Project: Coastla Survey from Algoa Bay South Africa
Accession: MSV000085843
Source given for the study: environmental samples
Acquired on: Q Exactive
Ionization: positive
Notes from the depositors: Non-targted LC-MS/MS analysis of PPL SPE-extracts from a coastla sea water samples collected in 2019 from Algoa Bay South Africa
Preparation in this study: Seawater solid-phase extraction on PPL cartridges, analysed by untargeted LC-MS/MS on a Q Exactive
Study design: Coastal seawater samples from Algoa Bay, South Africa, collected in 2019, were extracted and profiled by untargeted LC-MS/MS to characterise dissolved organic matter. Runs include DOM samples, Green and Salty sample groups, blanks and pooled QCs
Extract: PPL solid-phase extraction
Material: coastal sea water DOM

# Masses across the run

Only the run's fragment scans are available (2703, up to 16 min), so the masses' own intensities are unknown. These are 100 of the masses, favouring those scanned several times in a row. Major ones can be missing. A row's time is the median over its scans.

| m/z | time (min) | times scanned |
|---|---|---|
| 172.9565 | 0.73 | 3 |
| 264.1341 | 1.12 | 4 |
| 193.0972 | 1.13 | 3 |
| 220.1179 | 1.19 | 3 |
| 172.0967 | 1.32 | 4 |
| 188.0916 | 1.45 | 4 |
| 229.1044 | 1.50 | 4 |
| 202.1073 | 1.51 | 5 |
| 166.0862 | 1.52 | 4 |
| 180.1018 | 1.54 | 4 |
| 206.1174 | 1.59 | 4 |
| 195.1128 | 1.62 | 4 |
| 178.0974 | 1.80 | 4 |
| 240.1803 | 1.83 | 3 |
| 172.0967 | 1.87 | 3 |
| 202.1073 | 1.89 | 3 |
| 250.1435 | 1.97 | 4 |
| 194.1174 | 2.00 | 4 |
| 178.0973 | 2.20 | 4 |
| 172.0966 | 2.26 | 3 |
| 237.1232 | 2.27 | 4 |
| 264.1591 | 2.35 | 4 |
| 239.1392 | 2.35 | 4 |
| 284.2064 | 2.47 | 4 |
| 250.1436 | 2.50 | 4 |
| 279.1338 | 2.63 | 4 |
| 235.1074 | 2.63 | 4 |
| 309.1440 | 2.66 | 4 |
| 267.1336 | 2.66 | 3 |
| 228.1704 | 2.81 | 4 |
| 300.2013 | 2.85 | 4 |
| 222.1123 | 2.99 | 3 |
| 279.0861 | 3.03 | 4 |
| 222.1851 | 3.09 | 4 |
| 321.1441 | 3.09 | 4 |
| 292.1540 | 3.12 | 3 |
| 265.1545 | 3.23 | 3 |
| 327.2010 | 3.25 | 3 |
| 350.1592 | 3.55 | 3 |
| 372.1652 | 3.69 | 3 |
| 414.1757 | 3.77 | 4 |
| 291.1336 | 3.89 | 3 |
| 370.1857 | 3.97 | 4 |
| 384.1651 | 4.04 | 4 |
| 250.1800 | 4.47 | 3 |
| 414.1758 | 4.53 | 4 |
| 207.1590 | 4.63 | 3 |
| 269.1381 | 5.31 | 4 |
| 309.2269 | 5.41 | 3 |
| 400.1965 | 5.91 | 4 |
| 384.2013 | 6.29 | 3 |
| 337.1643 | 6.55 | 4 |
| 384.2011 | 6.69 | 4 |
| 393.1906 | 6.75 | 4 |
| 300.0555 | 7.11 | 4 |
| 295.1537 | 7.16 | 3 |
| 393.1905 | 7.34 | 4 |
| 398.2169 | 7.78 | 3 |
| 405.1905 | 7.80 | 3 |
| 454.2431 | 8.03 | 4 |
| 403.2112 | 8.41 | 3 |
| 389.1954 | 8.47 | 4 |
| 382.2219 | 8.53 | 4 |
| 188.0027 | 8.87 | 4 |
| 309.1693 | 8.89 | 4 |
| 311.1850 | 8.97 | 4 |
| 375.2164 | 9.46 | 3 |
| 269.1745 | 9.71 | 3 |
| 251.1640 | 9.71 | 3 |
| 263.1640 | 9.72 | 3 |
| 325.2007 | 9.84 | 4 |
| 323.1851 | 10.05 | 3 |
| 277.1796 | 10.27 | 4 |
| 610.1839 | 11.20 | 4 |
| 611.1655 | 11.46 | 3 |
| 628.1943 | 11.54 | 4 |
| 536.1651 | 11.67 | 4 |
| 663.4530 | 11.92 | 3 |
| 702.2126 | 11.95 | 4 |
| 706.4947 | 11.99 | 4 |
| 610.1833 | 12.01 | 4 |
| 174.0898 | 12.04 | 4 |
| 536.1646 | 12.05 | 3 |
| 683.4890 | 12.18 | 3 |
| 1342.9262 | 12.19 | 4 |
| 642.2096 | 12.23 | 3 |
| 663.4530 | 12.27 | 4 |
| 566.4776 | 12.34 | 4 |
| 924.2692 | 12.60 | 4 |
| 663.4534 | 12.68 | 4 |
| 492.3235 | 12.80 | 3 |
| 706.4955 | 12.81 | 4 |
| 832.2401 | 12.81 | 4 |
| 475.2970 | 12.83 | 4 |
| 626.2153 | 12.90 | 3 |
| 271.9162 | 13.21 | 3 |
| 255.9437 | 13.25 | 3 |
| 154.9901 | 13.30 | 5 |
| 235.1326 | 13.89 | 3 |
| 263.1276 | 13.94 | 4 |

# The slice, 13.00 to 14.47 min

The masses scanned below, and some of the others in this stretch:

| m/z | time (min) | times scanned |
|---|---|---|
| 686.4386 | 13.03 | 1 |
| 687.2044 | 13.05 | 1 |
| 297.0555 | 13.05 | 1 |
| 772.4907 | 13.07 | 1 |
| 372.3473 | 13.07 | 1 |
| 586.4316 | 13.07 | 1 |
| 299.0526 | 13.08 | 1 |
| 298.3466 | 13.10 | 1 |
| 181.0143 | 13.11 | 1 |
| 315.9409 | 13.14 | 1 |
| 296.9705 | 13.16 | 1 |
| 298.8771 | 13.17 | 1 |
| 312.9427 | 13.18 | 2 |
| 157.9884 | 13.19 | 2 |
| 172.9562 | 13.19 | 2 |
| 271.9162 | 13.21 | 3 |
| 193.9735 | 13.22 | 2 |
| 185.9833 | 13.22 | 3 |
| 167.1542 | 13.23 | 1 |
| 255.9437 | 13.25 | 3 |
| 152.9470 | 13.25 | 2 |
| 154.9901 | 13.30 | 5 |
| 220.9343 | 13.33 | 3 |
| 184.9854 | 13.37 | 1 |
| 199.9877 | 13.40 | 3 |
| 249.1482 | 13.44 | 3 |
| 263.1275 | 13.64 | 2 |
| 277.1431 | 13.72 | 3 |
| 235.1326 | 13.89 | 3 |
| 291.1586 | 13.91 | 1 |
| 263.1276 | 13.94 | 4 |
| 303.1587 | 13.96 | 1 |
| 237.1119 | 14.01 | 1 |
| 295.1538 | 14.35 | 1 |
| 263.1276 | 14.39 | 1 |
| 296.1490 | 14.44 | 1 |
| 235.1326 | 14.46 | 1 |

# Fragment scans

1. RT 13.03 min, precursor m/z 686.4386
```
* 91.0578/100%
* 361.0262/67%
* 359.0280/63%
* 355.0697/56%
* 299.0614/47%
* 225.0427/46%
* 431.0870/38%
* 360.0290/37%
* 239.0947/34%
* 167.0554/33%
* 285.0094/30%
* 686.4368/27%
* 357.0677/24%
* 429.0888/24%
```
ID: Reads as siloxane background ion. A better scan would help confirm this. (p = 0.93)

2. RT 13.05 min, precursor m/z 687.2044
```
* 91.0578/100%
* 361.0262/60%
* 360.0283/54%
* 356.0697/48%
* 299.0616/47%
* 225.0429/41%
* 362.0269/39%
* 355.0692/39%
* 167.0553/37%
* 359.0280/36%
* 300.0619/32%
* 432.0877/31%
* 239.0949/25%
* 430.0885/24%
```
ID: Unknown.

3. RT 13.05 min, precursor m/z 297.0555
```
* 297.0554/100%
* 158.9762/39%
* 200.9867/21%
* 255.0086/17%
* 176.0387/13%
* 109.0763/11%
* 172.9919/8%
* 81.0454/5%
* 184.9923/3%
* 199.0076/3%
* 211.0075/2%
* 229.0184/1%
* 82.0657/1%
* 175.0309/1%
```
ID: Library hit: imazalil; C14H14Cl2N2O; [M+H]+; C=CCOC(Cn1ccnc1)c1ccc(Cl)cc1Cl.
Annotated peaks: 81.0454 C4H5N2+ (piece *Cn1ccnc1); 82.0657 C5H8N+; 109.0763 C6H9N2+ loss of C8H6Cl2O; 158.9762 C7H5Cl2+ loss of C7H10N2O; 172.9919 C8H7Cl2+ loss of C6H8N2O; 176.0387 C11H9Cl+•; 184.9923 C9H7Cl2+ loss of C5H8N2O; 199.0076 C10H9Cl2+ loss of C4H6N2O; 200.9867 C9H7Cl2O+ loss of C5H8N2; 211.0075 C11H9Cl2+ loss of C3H6N2O; 255.0086 C11H9Cl2N2O+ loss of C3H6; 297.0554 C14H15Cl2N2O+ precursor

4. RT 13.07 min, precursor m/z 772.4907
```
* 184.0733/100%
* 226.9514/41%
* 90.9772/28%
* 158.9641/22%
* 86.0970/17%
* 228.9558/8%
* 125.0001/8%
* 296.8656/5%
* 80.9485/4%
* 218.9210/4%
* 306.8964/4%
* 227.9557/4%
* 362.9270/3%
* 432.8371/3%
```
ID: PC 36:9, C44H70NO8P, [M+H]+; phosphatidylcholine by its class-specific fragments.
Annotated peaks: 86.0970 C5H12N+; 125.0001 C2H6O4P+; 184.0733 C5H15NO4P+

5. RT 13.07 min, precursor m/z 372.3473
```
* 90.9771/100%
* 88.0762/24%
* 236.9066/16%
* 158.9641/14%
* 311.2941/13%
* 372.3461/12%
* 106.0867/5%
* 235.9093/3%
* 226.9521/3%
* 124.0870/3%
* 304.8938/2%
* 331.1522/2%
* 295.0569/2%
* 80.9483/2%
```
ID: By mass alone: 106.0867 C4H12NO2+, 88.0762 C4H10NO+.

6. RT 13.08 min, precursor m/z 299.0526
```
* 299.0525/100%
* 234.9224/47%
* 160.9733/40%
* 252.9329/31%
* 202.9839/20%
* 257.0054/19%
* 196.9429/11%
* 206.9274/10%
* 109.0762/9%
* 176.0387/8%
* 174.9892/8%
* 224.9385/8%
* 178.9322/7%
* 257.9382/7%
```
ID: Mass differences fit C3H6 to 257.0054. By mass alone: 109.0762 C6H9N2+.

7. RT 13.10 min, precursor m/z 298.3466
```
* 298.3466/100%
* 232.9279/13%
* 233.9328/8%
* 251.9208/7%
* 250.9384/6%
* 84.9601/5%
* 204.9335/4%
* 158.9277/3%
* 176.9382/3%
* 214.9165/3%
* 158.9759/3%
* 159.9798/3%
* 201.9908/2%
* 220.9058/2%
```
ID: Tentative composition C20H44N+.

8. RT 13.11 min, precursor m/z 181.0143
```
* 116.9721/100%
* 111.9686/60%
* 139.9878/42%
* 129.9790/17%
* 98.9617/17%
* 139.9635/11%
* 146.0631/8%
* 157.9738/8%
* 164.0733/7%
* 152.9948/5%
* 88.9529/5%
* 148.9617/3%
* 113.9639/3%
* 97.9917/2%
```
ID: Reads as inorganic or metal-containing ion. (p = 0.80)

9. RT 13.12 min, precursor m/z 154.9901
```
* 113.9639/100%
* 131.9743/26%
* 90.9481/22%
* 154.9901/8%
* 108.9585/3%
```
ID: Reads as inorganic or metal-containing ion. (p = 0.80)

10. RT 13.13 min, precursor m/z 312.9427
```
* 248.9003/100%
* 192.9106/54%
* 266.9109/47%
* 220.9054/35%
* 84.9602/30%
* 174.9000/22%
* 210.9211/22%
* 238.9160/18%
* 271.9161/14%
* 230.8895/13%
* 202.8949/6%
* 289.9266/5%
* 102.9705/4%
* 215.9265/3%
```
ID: Reads as inorganic or metal-containing ion. (p = 0.80)

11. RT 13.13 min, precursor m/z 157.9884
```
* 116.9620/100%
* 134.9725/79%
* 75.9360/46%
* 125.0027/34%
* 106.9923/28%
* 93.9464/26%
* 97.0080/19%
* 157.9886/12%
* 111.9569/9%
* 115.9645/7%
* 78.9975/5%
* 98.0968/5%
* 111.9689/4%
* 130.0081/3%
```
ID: Reads as inorganic or metal-containing ion. A better scan would help confirm this. (p = 0.78)

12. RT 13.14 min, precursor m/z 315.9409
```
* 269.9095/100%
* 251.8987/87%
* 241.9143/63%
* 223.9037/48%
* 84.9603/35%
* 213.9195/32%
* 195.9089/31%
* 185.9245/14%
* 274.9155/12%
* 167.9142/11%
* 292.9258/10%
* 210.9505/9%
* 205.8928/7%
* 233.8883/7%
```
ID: Reads as inorganic or metal-containing ion. (p = 0.80)

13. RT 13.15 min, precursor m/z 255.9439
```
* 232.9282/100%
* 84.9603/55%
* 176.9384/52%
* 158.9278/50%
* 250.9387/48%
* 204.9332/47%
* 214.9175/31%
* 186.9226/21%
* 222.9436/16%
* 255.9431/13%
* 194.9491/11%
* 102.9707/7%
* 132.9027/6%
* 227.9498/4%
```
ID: Reads as inorganic or metal-containing ion. (p = 0.80)

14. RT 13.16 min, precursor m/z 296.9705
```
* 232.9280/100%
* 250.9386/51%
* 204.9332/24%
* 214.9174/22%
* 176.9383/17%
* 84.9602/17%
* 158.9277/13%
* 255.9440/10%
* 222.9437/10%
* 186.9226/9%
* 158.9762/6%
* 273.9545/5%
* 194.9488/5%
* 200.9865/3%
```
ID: Reads as inorganic or metal-containing ion. (p = 0.80)

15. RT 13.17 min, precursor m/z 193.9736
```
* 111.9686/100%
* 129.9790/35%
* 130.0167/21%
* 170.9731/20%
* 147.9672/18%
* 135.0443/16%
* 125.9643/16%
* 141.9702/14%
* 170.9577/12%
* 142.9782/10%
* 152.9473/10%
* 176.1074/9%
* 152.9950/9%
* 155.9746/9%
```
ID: Reads as inorganic or metal-containing ion. A better scan would help confirm this. (p = 0.78)

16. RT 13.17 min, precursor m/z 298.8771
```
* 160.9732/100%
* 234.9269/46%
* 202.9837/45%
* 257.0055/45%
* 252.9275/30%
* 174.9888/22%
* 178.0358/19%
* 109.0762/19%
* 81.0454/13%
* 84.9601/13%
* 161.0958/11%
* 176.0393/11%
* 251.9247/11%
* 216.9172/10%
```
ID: Reads as inorganic or metal-containing ion. (p = 0.80)

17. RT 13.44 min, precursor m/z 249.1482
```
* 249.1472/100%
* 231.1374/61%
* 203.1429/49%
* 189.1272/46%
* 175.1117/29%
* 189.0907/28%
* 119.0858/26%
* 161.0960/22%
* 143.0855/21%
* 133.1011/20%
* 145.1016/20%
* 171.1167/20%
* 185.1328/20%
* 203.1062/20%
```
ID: Formula C15H20O3, ion [M+H]+. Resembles parthenolide (C=C1C(=O)OC2C1CCC(C)=CCCC1(C)OC21) but not peak for peak; possibly an isomer. Ambiguous: Damsin (C=C1C(=O)OC2C1CCC(C)C1CCC(=O)C12C) fits too.
Annotated peaks: 119.0858 C9H11+ loss of C6H10O3; 143.0855 C11H11+ loss of C4H10O3; 171.1167 C13H15+ loss of C2H6O3; 175.1117 C12H15O+ loss of C3H6O2; 185.1328 C14H17+ loss of CH2O2 + H2O; 189.0907 C12H13O2+ loss of C3H8O; 189.1272 C13H17O+ loss of C2H4O2; 203.1062 C13H15O2+ loss of C2H6O; 203.1429 C14H19O+ loss of CH2O2; 231.1374 C15H19O2+ loss of H2O; 249.1472 C15H21O3+ precursor

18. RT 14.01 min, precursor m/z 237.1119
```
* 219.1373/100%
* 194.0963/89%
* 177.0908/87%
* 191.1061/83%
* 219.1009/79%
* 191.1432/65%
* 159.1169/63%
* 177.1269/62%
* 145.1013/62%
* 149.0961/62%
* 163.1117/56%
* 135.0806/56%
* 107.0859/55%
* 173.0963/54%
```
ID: Mass differences fit H2O to 219.1009, CH2O2 to 191.1061, C2H4O2 to 177.0908, C2H2O3 to 163.1117. By mass alone: 163.1117 C11H15O+, 107.0859 C8H11+.

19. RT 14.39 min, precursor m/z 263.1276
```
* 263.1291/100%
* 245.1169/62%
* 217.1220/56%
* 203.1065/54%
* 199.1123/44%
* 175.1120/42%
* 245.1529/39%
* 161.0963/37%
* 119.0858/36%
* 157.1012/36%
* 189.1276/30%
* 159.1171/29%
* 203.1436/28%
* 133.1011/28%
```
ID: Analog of Terrecyclic Acid (C=C1C(=O)CC2C3CCC(C(=O)O)C12CC3(C)C); mass difference +13.9793, +O -H2. Likely C15H18O4, observed as [M+H]+. Treat the relationship as a lead only.
Annotated peaks: 119.0858 C9H11+ loss of C6H8O4; 157.1012 C12H13+ loss of C3H6O4; 175.1120 C12H15O+ loss of C3H4O3; 189.1276 C13H17O+ loss of C2H2O3; 199.1123 C14H15O+ loss of CH2O2 + H2O; 203.1065 C13H15O2+ loss of C2H4O2; 217.1220 C14H17O2+ loss of CH2O2; 245.1169 C15H17O3+ loss of H2O; 263.1291 C15H19O4+ precursor

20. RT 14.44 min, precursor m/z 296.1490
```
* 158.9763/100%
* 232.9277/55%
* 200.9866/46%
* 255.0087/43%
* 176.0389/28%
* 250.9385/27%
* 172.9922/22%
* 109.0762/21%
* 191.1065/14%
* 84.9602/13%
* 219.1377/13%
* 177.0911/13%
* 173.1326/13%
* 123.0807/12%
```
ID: Likely formula C15H18O5 ([M+NH4]+, ion C15H22NO5+). Much of the strong signal is not assigned to this ion.

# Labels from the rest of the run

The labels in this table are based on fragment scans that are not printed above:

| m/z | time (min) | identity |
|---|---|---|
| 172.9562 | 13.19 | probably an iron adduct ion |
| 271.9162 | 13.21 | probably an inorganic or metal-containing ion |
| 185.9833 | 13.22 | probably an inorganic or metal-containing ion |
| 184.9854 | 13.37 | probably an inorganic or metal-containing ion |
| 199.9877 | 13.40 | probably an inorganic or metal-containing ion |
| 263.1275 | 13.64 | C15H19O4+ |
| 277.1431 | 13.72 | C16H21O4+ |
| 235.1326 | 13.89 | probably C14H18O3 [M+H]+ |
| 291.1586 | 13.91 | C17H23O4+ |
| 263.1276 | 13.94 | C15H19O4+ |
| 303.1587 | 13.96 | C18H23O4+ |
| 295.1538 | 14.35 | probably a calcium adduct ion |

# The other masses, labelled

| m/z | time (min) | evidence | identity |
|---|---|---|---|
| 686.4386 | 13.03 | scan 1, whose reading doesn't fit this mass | not assigned |
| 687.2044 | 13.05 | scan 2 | not assigned |
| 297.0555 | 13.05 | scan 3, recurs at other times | putatively imazalil, C14H14Cl2N2O [M+H]+ (perhaps background, or a peak's tail) |
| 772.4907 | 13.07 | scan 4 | PC 36:9, C44H70NO8P [M+H]+ |
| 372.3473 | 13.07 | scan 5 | not assigned |
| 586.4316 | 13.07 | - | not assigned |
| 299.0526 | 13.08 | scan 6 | not assigned |
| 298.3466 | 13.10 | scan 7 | tentatively C20H44N+ |
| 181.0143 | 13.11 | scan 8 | probably an inorganic or metal-containing ion |
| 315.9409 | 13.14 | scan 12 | probably an inorganic or metal-containing ion |
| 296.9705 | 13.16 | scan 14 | probably an inorganic or metal-containing ion |
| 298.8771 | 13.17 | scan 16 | probably an inorganic or metal-containing ion |
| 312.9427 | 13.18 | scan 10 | probably an inorganic or metal-containing ion |
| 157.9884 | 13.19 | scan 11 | probably an inorganic or metal-containing ion |
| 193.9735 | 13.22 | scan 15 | probably an inorganic or metal-containing ion |
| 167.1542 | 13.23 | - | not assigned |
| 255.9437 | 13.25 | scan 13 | probably an inorganic or metal-containing ion |
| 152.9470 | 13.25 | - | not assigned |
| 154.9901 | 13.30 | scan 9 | probably an inorganic or metal-containing ion |
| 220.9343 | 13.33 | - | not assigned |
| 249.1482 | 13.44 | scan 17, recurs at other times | tentatively parthenolide or an isomer, C15H20O3 [M+H]+ (perhaps background, or a peak's tail) |
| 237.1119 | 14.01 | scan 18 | not assigned |
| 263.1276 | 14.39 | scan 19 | probably C15H18O4 [M+H]+ |
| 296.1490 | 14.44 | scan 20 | probably C15H18O5 [M+NH4]+ (the spectrum may be mixed) |
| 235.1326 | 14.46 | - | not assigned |